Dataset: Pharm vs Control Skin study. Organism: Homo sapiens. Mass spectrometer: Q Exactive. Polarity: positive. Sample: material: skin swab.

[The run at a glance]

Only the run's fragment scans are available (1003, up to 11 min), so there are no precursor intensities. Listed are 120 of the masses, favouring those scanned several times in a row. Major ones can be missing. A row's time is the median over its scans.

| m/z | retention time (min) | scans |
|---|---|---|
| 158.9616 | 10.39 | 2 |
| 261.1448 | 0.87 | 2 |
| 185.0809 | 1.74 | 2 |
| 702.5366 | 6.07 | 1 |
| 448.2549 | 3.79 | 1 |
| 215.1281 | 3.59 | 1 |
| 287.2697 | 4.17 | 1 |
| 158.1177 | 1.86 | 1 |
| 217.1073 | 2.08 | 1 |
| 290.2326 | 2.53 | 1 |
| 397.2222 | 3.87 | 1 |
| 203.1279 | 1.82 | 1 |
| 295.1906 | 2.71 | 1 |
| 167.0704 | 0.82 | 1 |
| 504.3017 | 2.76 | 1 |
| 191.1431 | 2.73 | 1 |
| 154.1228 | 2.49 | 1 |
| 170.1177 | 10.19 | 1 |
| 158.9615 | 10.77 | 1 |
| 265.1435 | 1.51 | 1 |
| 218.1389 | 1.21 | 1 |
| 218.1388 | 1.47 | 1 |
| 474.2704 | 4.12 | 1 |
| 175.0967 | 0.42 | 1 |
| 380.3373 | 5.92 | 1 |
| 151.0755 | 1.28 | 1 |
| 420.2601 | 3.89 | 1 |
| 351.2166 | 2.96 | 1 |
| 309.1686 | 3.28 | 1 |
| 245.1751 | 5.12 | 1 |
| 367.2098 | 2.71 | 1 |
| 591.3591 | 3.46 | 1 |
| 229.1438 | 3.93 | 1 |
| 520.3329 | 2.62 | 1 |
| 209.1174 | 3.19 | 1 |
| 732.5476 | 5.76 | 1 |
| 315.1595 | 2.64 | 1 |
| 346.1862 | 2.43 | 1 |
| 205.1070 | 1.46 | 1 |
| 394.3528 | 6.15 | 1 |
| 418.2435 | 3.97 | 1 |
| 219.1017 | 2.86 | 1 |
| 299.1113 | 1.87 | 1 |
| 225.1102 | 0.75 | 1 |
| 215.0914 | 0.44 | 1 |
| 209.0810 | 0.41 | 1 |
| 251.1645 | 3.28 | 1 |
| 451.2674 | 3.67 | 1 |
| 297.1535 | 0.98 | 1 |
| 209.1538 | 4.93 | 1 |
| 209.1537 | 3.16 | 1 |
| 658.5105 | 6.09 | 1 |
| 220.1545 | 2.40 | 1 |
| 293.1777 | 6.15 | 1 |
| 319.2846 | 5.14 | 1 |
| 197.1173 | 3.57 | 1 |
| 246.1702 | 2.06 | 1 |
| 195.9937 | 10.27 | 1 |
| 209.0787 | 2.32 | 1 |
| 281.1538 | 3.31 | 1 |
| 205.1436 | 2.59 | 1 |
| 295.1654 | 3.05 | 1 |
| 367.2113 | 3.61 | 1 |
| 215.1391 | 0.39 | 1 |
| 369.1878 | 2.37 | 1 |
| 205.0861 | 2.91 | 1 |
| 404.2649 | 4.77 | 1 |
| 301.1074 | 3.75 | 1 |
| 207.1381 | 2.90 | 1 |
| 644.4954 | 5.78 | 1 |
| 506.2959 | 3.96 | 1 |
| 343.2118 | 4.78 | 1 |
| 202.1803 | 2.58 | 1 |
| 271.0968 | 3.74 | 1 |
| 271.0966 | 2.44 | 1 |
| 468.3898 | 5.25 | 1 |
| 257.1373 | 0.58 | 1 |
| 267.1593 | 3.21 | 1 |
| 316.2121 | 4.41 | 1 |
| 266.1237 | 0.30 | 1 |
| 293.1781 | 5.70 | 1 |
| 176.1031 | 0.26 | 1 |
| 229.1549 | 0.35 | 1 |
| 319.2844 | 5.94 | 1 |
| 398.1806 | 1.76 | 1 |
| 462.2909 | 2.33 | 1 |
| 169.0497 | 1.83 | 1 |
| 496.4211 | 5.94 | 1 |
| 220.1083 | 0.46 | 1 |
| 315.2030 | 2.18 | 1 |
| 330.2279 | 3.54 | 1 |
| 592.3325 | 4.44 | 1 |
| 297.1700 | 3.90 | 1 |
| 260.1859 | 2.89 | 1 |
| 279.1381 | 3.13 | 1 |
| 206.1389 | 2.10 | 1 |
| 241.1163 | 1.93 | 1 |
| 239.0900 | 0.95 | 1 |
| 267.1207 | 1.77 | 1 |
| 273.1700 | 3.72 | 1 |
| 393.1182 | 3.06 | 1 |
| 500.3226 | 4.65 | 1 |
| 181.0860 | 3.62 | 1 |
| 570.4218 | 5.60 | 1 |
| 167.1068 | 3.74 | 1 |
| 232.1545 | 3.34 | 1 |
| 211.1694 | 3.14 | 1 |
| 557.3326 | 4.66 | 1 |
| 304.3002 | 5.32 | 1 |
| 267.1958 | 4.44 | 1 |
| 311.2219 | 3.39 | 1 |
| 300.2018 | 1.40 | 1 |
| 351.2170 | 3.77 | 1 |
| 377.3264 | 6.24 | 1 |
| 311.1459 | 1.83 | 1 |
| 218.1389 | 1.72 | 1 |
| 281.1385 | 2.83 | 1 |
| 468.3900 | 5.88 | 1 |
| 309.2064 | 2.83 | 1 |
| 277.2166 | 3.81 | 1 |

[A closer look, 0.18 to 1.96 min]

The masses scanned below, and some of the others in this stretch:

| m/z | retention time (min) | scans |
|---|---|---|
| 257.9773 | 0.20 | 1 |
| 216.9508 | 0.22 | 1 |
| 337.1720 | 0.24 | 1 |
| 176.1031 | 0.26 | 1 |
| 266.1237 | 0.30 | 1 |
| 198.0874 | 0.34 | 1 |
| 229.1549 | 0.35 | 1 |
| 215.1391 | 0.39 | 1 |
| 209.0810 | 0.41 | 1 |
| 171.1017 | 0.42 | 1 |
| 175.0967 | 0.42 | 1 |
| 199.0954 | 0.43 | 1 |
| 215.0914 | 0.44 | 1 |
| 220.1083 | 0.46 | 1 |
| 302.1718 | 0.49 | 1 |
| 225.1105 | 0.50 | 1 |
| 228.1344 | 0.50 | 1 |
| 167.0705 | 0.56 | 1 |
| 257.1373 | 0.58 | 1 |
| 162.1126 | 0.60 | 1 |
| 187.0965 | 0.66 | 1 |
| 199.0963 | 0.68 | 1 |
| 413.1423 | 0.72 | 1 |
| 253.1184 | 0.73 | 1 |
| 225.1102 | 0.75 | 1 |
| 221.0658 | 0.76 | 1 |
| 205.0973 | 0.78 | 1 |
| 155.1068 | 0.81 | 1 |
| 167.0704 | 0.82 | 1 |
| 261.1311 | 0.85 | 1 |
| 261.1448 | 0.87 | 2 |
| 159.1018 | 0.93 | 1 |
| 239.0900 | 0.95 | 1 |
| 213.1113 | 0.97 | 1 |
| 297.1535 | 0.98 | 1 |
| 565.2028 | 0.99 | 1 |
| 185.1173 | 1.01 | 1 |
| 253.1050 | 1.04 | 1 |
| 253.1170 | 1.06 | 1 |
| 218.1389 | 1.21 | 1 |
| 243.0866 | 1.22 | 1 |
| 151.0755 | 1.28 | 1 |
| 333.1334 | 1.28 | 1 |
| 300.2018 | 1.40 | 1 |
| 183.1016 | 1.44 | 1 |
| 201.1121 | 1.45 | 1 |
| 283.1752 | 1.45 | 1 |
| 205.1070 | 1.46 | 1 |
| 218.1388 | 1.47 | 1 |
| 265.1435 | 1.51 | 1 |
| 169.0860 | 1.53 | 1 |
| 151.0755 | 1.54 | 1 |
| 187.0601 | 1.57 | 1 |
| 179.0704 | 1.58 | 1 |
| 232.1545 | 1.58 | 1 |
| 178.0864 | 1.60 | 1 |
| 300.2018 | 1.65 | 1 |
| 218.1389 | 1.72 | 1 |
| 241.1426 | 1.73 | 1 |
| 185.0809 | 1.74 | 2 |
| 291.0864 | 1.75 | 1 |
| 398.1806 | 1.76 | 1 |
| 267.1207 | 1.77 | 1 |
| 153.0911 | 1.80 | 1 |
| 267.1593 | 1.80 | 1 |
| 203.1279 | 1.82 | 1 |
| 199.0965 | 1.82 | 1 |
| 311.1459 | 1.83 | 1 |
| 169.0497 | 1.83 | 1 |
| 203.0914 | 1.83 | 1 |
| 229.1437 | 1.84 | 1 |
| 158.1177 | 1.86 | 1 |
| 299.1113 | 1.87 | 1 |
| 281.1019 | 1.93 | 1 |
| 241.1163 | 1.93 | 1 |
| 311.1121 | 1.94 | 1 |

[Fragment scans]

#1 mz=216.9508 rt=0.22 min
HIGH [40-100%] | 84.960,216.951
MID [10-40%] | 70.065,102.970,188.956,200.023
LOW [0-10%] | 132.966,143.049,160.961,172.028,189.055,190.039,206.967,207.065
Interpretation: Likely inorganic or metal-containing ion. This scan alone may not settle the call.

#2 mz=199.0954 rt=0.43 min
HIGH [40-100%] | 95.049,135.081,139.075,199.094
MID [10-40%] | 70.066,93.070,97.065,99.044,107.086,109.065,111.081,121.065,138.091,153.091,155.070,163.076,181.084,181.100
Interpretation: Losses from the precursor: C2H4O2 to 139.075. Small ions: 155.070 C8H11O3+, 153.091 C9H13O2+, 138.091 C8H12NO+, 135.081 C9H11O+, 121.065 C8H9O+, 111.081 C7H11O+, 109.065 C7H9O+, 107.086 C8H11+, 99.044 C5H7O2+, 97.065 C6H9O+, 95.049 C6H7O+, 93.070 C7H9+, 70.066 C4H8N+. Commonly read as 70.066 (proline immonium), though other structures fit.

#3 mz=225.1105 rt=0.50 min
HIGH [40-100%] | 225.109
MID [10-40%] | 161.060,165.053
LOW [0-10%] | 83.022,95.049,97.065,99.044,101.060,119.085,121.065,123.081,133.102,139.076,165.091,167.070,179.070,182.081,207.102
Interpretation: Tentative composition C10H18NaO4+. This scan alone may not settle the call.
Peak formulas, by exact mass: m/z 95.049 C6H7O+ | m/z 97.065 C6H9O+ | m/z 99.044 C5H7O2+ | m/z 101.060 C5H9O2+ | m/z 119.085 C9H11+ | m/z 121.065 C8H9O+ | m/z 123.081 C8H11O+ | m/z 133.102 C10H13+ | m/z 139.076 C8H11O2+ | m/z 165.053 C7H10NaO3+ loss of C3H8O | m/z 165.091 C10H13O2+ | m/z 225.109 C10H18NaO4+ precursor

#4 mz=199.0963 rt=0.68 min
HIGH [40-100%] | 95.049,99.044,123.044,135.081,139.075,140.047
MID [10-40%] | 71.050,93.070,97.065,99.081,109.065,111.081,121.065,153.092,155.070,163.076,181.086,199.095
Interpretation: Likely formula C10H14O4 ([M+H]+, ion C10H15O4+). This scan alone may not settle the call.
Peak formulas, by exact mass: m/z 71.050 C4H7O+ | m/z 93.070 C7H9+ | m/z 95.049 C6H7O+ | m/z 97.065 C6H9O+ | m/z 99.044 C5H7O2+ | m/z 99.081 C6H11O+ | m/z 109.065 C7H9O+ loss of C3H6O3 | m/z 111.081 C7H11O+ loss of C3H4O3 | m/z 121.065 C8H9O+ loss of C2H6O3 | m/z 123.044 C7H7O2+ loss of C3H8O2 | m/z 135.081 C9H11O+ loss of CH2O2 + H2O | m/z 139.075 C8H11O2+ loss of C2H4O2 | m/z 140.047 C7H8O3+• | m/z 153.092 C9H13O2+ loss of CH2O2 | m/z 155.070 C8H11O3+ loss of C2H4O | m/z 163.076 C10H11O2+ loss of 2 H2O | m/z 181.086 C10H13O3+ loss of H2O | m/z 199.095 C10H15O4+ precursor

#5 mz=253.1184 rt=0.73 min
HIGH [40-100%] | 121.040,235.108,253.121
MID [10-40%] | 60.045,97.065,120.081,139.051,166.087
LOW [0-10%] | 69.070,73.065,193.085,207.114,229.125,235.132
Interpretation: Losses from the precursor: H2O to 235.108. Tentative formulas, best first: C12H17N2O4+ 0.96. Top candidate: [M+H]+ of C12H16N2O4. Assuming C12H17N2O4+: assigned product ions: 235.108 C12H15N2O3+, 166.087 C9H12NO2+, 139.051 C6H7N2O2+, 121.040 C6H5N2O+, 120.081 C8H10N+, 97.065 C6H9O+, 73.065 C4H9O+, 69.070 C5H9+, 60.045 C2H6NO+.

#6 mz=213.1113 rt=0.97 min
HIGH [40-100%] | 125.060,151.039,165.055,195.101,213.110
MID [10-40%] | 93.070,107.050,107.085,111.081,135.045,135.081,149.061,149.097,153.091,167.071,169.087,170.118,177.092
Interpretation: Losses from the precursor: H2O to 195.101, C2H4O2 to 153.091. Small ions: 167.071 C9H11O3+, 135.081 C9H11O+, 125.060 C7H9O2+, 111.081 C7H11O+, 107.085 C8H11+, 93.070 C7H9+.

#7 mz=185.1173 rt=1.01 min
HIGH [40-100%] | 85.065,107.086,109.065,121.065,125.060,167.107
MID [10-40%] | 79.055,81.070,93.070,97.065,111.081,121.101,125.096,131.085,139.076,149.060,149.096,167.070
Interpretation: Likely formula C10H16O3 ([M+H]+, ion C10H17O3+).
Peak formulas, by exact mass: m/z 79.055 C6H7+ | m/z 81.070 C6H9+ | m/z 85.065 C5H9O+ | m/z 93.070 C7H9+ loss of C3H8O3 | m/z 97.065 C6H9O+ loss of C4H8O2 | m/z 107.086 C8H11+ loss of C2H6O3 | m/z 109.065 C7H9O+ loss of C3H8O2 | m/z 111.081 C7H11O+ loss of C3H6O2 | m/z 121.065 C8H9O+ | m/z 121.101 C9H13+ loss of CH2O2 + H2O | m/z 125.060 C7H9O2+ loss of C3H8O | m/z 125.096 C8H13O+ loss of C2H4O2 | m/z 131.085 C10H11+ loss of 3 H2O | m/z 139.076 C8H11O2+ loss of C2H6O | m/z 149.096 C10H13O+ loss of 2 H2O | m/z 167.107 C10H15O2+ loss of H2O

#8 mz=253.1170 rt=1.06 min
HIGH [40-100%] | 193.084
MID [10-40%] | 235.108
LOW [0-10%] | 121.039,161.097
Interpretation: Tentative composition C10H18N2NaO4+. This scan alone may not settle the call.
Peak formulas, by exact mass: m/z 121.039 C6H5N2O+ | m/z 193.084 C9H14NaO3+ loss of CH4N2O

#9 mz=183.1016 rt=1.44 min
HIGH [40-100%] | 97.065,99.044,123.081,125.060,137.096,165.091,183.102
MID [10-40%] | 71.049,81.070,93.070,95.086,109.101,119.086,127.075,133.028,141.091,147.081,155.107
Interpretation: The ion is C10H15O3+.
Peak formulas, by exact mass: m/z 71.049 C4H7O+ | m/z 81.070 C6H9+ | m/z 93.070 C7H9+ loss of C3H6O3 | m/z 95.086 C7H11+ loss of C3H4O3 | m/z 97.065 C6H9O+ loss of C4H6O2 | m/z 99.044 C5H7O2+ loss of C5H8O | m/z 109.101 C8H13+ loss of C2H2O3 | m/z 119.086 C9H11+ loss of CH2O2 + H2O | m/z 123.081 C8H11O+ loss of C2H4O2 | m/z 125.060 C7H9O2+ loss of C3H6O | m/z 127.075 C7H11O2+ loss of C3H4O | m/z 137.096 C9H13O+ loss of CH2O2 | m/z 141.091 C8H13O2+ loss of C2H2O | m/z 147.081 C10H11O+ loss of 2 H2O | m/z 155.107 C9H15O2+ loss of CO | m/z 165.091 C10H13O2+ loss of H2O | m/z 183.102 C10H15O3+ precursor

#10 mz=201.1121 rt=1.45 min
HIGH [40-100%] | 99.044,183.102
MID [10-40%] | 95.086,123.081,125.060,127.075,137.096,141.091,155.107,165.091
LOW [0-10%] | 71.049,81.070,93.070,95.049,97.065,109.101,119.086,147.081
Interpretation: Likely formula C10H16O4 ([M+H]+, ion C10H17O4+).
Candidates for C10H16O4 [M+H]+, with the chance of each: 6,9-dioxo-decanoic acid, CC(=O)CCC(=O)CCCCC(=O)O (0.31) | something else (0.69)
Peak formulas, by exact mass: m/z 71.049 C4H7O+ | m/z 81.070 C6H9+ | m/z 93.070 C7H9+ | m/z 95.086 C7H11+ | m/z 97.065 C6H9O+ | m/z 99.044 C5H7O2+ | m/z 109.101 C8H13+ loss of C2H4O4 | m/z 119.086 C9H11+ | m/z 123.081 C8H11O+ loss of C2H6O3 | m/z 125.060 C7H9O2+ loss of C3H8O2 | m/z 127.075 C7H11O2+ loss of C3H6O2 | m/z 137.096 C9H13O+ loss of CH2O2 + H2O | m/z 141.091 C8H13O2+ loss of C2H4O2 | m/z 147.081 C10H11O+ loss of 3 H2O | m/z 155.107 C9H15O2+ loss of CH2O2 | m/z 165.091 C10H13O2+ loss of 2 H2O | m/z 183.102 C10H15O3+ loss of H2O

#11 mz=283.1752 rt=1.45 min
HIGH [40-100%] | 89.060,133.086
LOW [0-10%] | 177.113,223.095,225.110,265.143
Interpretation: Likely Hexaethylene glycol, OCCOCCOCCOCCOCCOCCO (C12H26O7, [M+H]+).
Candidates for C12H26O7 [M+H]+, with the chance of each: Hexaethylene glycol, OCCOCCOCCOCCOCCOCCO (0.82) | something else (0.18)
Peak formulas, by exact mass: m/z 89.060 C4H9O2+ | m/z 133.086 C6H13O3+ | m/z 177.113 C8H17O4+

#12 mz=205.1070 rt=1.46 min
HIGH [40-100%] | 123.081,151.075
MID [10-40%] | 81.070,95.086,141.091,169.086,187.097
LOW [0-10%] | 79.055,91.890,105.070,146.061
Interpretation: Likely formula C9H16O5 ([M+H]+, ion C9H17O5+).
Candidates for C9H16O5 [M+H]+, with the chance of each: 4-hydroxynonanedioic acid, O=C(O)CCCCC(O)CCC(=O)O (0.15) | 3-hydroxynonanedioic acid, O=C(O)CCCCCC(O)CC(=O)O (in silico) (0.08) | 2-hydroxynonanedioic acid, O=C(O)CCCCCCC(O)C(=O)O (0.07) | something else (0.70)
Peak formulas, by exact mass: m/z 79.055 C6H7+ | m/z 81.070 C6H9+ | m/z 95.086 C7H11+ | m/z 105.070 C8H9+ | m/z 123.081 C8H11O+ | m/z 141.091 C8H13O2+ loss of CH2O2 + H2O | m/z 151.075 C9H11O2+ loss of 3 H2O | m/z 169.086 C9H13O3+ loss of 2 H2O | m/z 187.097 C9H15O4+ loss of H2O

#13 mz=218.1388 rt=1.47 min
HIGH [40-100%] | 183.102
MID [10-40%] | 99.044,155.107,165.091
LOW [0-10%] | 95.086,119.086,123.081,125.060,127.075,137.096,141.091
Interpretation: Elutes with scan 10, and the two masses fit one molecule, C10H16O4, as [M+H]+ there and [M+NH4]+ here. The ion is then C10H20NO4+.
Peak formulas, by exact mass: m/z 99.044 C5H7O2+ | m/z 123.081 C8H11O+ | m/z 127.075 C7H11O2+ loss of C3H9NO2 | m/z 137.096 C9H13O+ | m/z 141.091 C8H13O2+ loss of C2H7NO2 | m/z 155.107 C9H15O2+ loss of CH5NO2 | m/z 165.091 C10H13O2+ loss of 2 H2O + NH3 | m/z 183.102 C10H15O3+ loss of H2O + NH3

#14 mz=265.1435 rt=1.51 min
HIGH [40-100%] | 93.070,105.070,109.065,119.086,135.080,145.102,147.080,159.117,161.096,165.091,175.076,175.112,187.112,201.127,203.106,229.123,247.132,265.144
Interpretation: Formula C15H20O4 ([M+H]+), rings plus double bonds: 6. No structure assigned.
Peak formulas, by exact mass: m/z 93.070 C7H9+ | m/z 105.070 C8H9+ | m/z 109.065 C7H9O+ | m/z 119.086 C9H11+ | m/z 135.080 C9H11O+ | m/z 145.102 C11H13+ | m/z 147.080 C10H11O+ | m/z 159.117 C12H15+ | m/z 161.096 C11H13O+ | m/z 165.091 C10H13O2+ | m/z 175.076 C11H11O2+ loss of C4H10O2 | m/z 175.112 C12H15O+ loss of C3H6O3 | m/z 187.112 C13H15O+ loss of C2H6O3 | m/z 201.127 C14H17O+ loss of CH2O2 + H2O | m/z 203.106 C13H15O2+ loss of C2H6O2 | m/z 229.123 C15H17O2+ loss of 2 H2O | m/z 247.132 C15H19O3+ loss of H2O | m/z 265.144 C15H21O4+ precursor

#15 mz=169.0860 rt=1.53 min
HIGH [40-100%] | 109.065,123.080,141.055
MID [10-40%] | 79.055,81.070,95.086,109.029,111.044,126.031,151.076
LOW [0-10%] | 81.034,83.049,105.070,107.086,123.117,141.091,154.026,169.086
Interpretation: The ion is C9H13O3+. May be an in-source fragment.
Peak formulas, by exact mass: m/z 79.055 C6H7+ loss of C3H6O3 | m/z 81.034 C5H5O+ loss of C4H8O2 | m/z 81.070 C6H9+ loss of C3H4O3 | m/z 95.086 C7H11+ loss of C2H2O3 | m/z 105.070 C8H9+ loss of CH2O2 + H2O | m/z 107.086 C8H11+ loss of CH2O3 | m/z 109.029 C6H5O2+ loss of C3H8O | m/z 109.065 C7H9O+ loss of C2H4O2 | m/z 111.044 C6H7O2+ loss of C3H6O | m/z 123.080 C8H11O+ loss of CH2O2 | m/z 126.031 C6H6O3+• | m/z 141.055 C7H9O3+ loss of C2H4 | m/z 151.076 C9H11O2+ loss of H2O | m/z 169.086 C9H13O3+ precursor

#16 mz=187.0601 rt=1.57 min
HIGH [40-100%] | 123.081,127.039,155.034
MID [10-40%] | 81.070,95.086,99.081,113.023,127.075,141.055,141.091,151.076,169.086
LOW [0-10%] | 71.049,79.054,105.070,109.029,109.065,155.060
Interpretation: Likely formula C8H10O5 ([M+H]+, ion C8H11O5+).
Candidates for C8H10O5 [M+H]+, with the chance of each: methyl 2-(3-methoxy-5-oxo-2H-furan-2-yl)acetate, COC(=O)CC1OC(=O)C=C1OC (0.18) | something else (0.82)
Peak formulas, by exact mass: m/z 71.049 C4H7O+ | m/z 79.054 C6H7+ | m/z 81.070 C6H9+ | m/z 99.081 C6H11O+ loss of C2O4 | m/z 109.029 C6H5O2+ loss of C2H6O3 | m/z 109.065 C7H9O+ loss of CH2O4 | m/z 113.023 C5H5O3+ loss of C3H6O2 | m/z 127.039 C6H7O3+ loss of C2H4O2 | m/z 141.055 C7H9O3+ loss of CH2O2 | m/z 155.034 C7H7O4+ loss of CH4O

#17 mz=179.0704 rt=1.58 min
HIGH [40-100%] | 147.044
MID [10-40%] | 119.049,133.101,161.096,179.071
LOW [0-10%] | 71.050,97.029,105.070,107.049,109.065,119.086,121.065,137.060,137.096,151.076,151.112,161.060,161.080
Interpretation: The ion is C10H11O3+.
Peak formulas, by exact mass: m/z 71.050 C4H7O+ | m/z 105.070 C8H9+ loss of C2H2O3 | m/z 107.049 C7H7O+ loss of C3H4O2 | m/z 109.065 C7H9O+ loss of C3H2O2 | m/z 119.049 C8H7O+ loss of C2H4O2 | m/z 121.065 C8H9O+ loss of C2H2O2 | m/z 137.060 C8H9O2+ loss of C2H2O | m/z 147.044 C9H7O2+ loss of CH4O | m/z 151.076 C9H11O2+ loss of CO | m/z 161.060 C10H9O2+ loss of H2O | m/z 179.071 C10H11O3+ precursor

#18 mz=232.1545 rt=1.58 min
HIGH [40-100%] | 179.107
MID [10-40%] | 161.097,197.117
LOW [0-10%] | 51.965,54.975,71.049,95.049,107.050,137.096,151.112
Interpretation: The ion is C11H22NO4+.
Peak formulas, by exact mass: m/z 71.049 C4H7O+ | m/z 95.049 C6H7O+ | m/z 107.050 C7H7O+ | m/z 137.096 C9H13O+ | m/z 161.097 C11H13O+ | m/z 179.107 C11H15O2+ loss of 2 H2O + NH3 | m/z 197.117 C11H17O3+ loss of H2O + NH3

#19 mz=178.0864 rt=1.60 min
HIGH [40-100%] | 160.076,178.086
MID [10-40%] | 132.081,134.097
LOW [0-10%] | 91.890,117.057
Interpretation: Likely formula C10H11NO2 ([M+H]+, ion C10H12NO2+).
Candidates for C10H11NO2 [M+H]+, with the chance of each: CN1CC23CC1C=CC2=CC(=O)O3 (0.06) | 3-(methylaminomethyl)-3H-2-benzofuran-1-one, CNCC1OC(=O)c2ccccc21 (0.06) | something else (0.88)
Peak formulas, by exact mass: m/z 132.081 C9H10N+ loss of CH2O2 | m/z 134.097 C9H12N+ loss of CO2 | m/z 160.076 C10H10NO+ loss of H2O | m/z 178.086 C10H12NO2+ precursor

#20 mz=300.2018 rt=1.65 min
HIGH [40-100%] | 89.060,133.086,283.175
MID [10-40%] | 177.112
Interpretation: Hexaethylene glycol, OCCOCCOCCOCCOCCOCCO; C12H26O7, [M+NH4]+. No standard was run. Class: Organooxygen compounds.
Candidates for C12H26O7 [M+NH4]+, with the chance of each: Hexaethylene glycol, OCCOCCOCCOCCOCCOCCO (0.95) | something else (0.05)
Peak formulas, by exact mass: m/z 89.060 C4H9O2+ | m/z 133.086 C6H13O3+ | m/z 283.175 C12H27O7+ loss of NH3

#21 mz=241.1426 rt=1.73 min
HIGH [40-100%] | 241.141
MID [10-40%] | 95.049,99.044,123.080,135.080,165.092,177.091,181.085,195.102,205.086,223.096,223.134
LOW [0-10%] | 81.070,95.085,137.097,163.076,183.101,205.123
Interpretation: Losses from the precursor: 2 H2O to 205.123, C2H6O to 195.102, C6H10O4 to 95.085. Small ions: 137.097 C9H13O+, 135.080 C9H11O+, 123.080 C8H11O+, 99.044 C5H7O2+, 95.085 C7H11+, 95.049 C6H7O+, 81.070 C6H9+.

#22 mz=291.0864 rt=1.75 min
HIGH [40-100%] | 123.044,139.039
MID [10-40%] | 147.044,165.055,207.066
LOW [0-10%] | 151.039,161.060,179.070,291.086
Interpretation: Level 2: epicatechin | C15H14O6 | [M+H]+ | Oc1cc(O)c2c(c1)OC(c1ccc(O)c(O)c1)C(O)C2 The isomer 3`,4,4`,5,7-Pentahydroxyflavan (Oc1cc(O)c2c(c1)OC(c1ccc(O)c(O)c1)CC2O) fits about as well. Compound class: Phenylpropanoids and polyketides > Flavonoids.
Peak formulas, by exact mass: m/z 123.044 C7H7O2+ | m/z 139.039 C7H7O3+ | m/z 147.044 C9H7O2+ | m/z 151.039 C8H7O3+ | m/z 161.060 C10H9O2+ | m/z 165.055 C9H9O3+ | m/z 179.070 C10H11O3+ | m/z 207.066 C11H11O4+ loss of C4H4O2 | m/z 291.086 C15H15O6+ precursor

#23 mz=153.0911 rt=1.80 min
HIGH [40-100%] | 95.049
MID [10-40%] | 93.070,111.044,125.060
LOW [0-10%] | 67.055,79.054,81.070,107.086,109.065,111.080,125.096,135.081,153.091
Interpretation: The ion is C9H13O2+.
Peak formulas, by exact mass: m/z 79.054 C6H7+ loss of C3H6O2 | m/z 81.070 C6H9+ loss of C3H4O2 | m/z 93.070 C7H9+ loss of C2H4O2 | m/z 95.049 C6H7O+ loss of C3H6O | m/z 107.086 C8H11+ loss of CH2O2 | m/z 111.044 C6H7O2+ loss of C3H6 | m/z 111.080 C7H11O+ loss of C2H2O | m/z 125.060 C7H9O2+ loss of C2H4 | m/z 135.081 C9H11O+ loss of H2O | m/z 153.091 C9H13O2+ precursor

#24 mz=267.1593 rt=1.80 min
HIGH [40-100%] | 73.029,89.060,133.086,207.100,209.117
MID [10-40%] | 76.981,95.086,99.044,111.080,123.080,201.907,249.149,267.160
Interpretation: The ion is C15H23O4+.
Peak formulas, by exact mass: m/z 73.029 C3H5O2+ | m/z 95.086 C7H11+ | m/z 99.044 C5H7O2+ | m/z 111.080 C7H11O+ | m/z 123.080 C8H11O+ | m/z 209.117 C12H17O3+ loss of C3H6O | m/z 249.149 C15H21O3+ loss of H2O | m/z 267.160 C15H23O4+ precursor

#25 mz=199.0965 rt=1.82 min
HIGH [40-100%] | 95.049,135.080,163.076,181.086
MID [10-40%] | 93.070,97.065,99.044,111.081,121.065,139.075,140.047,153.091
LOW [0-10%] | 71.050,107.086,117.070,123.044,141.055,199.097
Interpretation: Likely formula C10H14O4 ([M+H]+, ion C10H15O4+).
Peak formulas, by exact mass: m/z 71.050 C4H7O+ | m/z 93.070 C7H9+ | m/z 95.049 C6H7O+ | m/z 97.065 C6H9O+ | m/z 99.044 C5H7O2+ | m/z 107.086 C8H11+ loss of C2H4O4 | m/z 111.081 C7H11O+ loss of C3H4O3 | m/z 117.070 C9H9+ | m/z 121.065 C8H9O+ loss of C2H6O3 | m/z 123.044 C7H7O2+ loss of C3H8O2 | m/z 135.080 C9H11O+ loss of CH2O2 + H2O | m/z 139.075 C8H11O2+ loss of C2H4O2 | m/z 140.047 C7H8O3+• | m/z 141.055 C7H9O3+ loss of C3H6O | m/z 153.091 C9H13O2+ loss of CH2O2 | m/z 163.076 C10H11O2+ loss of 2 H2O | m/z 181.086 C10H13O3+ loss of H2O | m/z 199.097 C10H15O4+ precursor

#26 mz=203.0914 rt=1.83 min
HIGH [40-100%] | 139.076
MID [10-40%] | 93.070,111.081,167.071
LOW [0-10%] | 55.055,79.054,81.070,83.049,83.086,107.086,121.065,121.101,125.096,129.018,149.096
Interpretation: Likely formula C9H14O5 ([M+H]+, ion C9H15O5+).
Peak formulas, by exact mass: m/z 55.055 C4H7+ | m/z 79.054 C6H7+ | m/z 83.086 C6H11+ | m/z 93.070 C7H9+ | m/z 107.086 C8H11+ loss of CH4O5 | m/z 111.081 C7H11O+ loss of C2H4O4 | m/z 121.065 C8H9O+ | m/z 129.018 C5H5O4+ loss of C4H10O | m/z 139.076 C8H11O2+ loss of CH2O2 + H2O | m/z 167.071 C9H11O3+ loss of 2 H2O

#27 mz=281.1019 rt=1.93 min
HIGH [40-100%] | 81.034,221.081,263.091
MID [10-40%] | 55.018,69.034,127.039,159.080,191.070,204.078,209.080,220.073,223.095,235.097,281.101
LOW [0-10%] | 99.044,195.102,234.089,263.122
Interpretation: The ion is C14H17O6+.
Peak formulas, by exact mass: m/z 55.018 C3H3O+ | m/z 69.034 C4H5O+ | m/z 81.034 C5H5O+ | m/z 99.044 C5H7O2+ | m/z 127.039 C6H7O3+ | m/z 159.080 C11H11O+ | m/z 191.070 C11H11O3+ loss of C3H6O3 | m/z 195.102 C11H15O3+ loss of C3H2O3 | m/z 204.078 C12H12O3+• | m/z 209.080 C11H13O4+ loss of C3H4O2 | m/z 220.073 C12H12O4+• | m/z 221.081 C12H13O4+ loss of C2H4O2 | m/z 235.097 C13H15O4+ loss of CH2O2 | m/z 263.091 C14H15O5+ loss of H2O | m/z 281.101 C14H17O6+ precursor

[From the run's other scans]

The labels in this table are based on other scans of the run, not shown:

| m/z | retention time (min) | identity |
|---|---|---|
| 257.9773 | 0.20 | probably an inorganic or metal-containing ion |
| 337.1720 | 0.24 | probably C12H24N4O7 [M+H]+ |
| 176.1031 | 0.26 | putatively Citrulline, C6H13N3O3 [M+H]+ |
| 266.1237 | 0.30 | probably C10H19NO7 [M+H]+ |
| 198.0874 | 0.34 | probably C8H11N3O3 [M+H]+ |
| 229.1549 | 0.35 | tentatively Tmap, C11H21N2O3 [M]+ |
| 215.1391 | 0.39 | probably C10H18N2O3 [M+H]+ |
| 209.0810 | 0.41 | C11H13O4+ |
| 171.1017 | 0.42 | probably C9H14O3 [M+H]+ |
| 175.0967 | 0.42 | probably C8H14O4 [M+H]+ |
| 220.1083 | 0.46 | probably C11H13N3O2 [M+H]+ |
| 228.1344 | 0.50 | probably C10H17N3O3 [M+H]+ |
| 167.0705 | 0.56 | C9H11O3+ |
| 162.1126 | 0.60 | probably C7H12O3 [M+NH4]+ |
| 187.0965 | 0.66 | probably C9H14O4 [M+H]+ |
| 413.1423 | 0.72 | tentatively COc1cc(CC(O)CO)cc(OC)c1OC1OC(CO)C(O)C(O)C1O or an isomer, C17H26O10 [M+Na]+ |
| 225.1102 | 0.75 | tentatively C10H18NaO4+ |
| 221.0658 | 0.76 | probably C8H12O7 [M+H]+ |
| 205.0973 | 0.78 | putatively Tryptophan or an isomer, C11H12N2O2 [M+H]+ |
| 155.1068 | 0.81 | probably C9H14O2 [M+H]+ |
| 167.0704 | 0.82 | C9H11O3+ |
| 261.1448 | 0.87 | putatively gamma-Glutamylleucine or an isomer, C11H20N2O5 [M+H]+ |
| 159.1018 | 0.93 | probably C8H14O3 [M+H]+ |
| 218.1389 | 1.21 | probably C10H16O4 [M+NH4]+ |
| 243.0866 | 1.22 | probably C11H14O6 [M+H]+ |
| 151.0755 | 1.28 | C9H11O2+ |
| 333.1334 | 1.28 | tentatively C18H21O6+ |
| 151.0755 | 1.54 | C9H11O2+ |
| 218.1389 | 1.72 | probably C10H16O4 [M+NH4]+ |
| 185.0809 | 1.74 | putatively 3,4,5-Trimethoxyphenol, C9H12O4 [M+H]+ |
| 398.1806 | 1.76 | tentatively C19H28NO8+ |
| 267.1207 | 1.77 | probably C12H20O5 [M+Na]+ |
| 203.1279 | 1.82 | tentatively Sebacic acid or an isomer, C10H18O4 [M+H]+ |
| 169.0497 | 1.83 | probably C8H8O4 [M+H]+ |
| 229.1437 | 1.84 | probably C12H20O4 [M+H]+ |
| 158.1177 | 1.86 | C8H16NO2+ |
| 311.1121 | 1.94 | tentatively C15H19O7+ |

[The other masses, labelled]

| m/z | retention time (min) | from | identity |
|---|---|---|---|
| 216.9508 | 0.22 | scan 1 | probably an inorganic or metal-containing ion |
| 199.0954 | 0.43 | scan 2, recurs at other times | not assigned (perhaps background, or a peak's tail) |
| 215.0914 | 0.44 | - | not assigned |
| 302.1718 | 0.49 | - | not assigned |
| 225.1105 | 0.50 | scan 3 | tentatively C10H18NaO4+ |
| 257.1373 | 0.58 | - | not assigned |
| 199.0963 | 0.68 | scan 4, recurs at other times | probably C10H14O4 [M+H]+ (perhaps background, or a peak's tail) |
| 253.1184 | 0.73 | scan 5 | not assigned |
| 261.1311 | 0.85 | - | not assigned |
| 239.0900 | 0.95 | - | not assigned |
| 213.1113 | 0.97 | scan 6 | not assigned |
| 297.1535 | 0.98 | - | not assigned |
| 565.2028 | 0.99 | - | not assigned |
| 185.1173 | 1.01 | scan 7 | probably C10H16O3 [M+H]+ |
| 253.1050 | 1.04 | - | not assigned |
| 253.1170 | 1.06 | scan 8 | tentatively C10H18N2NaO4+ |
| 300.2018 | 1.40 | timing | probably [M+NH4]+ of the molecule that gives 283.1752 (likely Hexaethylene glycol), usually a lab contaminant |
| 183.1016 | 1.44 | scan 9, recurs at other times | C10H15O3+ (perhaps background, or a peak's tail) |
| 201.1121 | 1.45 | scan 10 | probably C10H16O4 [M+H]+ |
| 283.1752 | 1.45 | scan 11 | likely Hexaethylene glycol, C12H26O7 [M+H]+, usually a lab contaminant |
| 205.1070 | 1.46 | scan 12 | probably C9H16O5 [M+H]+ |
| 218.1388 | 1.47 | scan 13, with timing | probably [M+NH4]+ of the molecule that gives 201.1121 (C10H16O4) |
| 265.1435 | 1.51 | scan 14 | probably C15H20O4 [M+H]+ |
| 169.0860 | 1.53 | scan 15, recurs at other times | C9H13O3+ (perhaps background, or a peak's tail) |
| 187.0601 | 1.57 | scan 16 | probably C8H10O5 [M+H]+ |
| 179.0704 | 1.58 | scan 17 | C10H11O3+ |
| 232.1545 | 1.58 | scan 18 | C11H22NO4+ |
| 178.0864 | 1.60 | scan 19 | probably C10H11NO2 [M+H]+ |
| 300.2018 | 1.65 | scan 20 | Hexaethylene glycol, C12H26O7 [M+NH4]+, usually a lab contaminant |
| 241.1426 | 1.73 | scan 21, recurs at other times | not assigned (perhaps background, or a peak's tail) |
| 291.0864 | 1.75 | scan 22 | putatively epicatechin or an isomer, C15H14O6 [M+H]+ |
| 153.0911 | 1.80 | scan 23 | C9H13O2+ |
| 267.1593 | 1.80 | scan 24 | C15H23O4+ |
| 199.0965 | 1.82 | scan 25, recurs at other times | probably C10H14O4 [M+H]+ (perhaps background, or a peak's tail) |
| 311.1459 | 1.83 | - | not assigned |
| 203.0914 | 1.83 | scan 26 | probably C9H14O5 [M+H]+ |
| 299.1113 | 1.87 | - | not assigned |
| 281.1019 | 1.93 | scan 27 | C14H17O6+ |
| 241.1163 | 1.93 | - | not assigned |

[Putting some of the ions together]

- At 1.45 min, 2 masses probably come from one molecule, C10H16O4: 201.1121 [M+H]+ and 218.1388 [M+NH4]+.
- At 1.45 min, 2 masses probably come from one molecule, likely Hexaethylene glycol (C12H26O7), usually a lab contaminant: 283.1752 [M+H]+ and 300.2018 [M+NH4]+.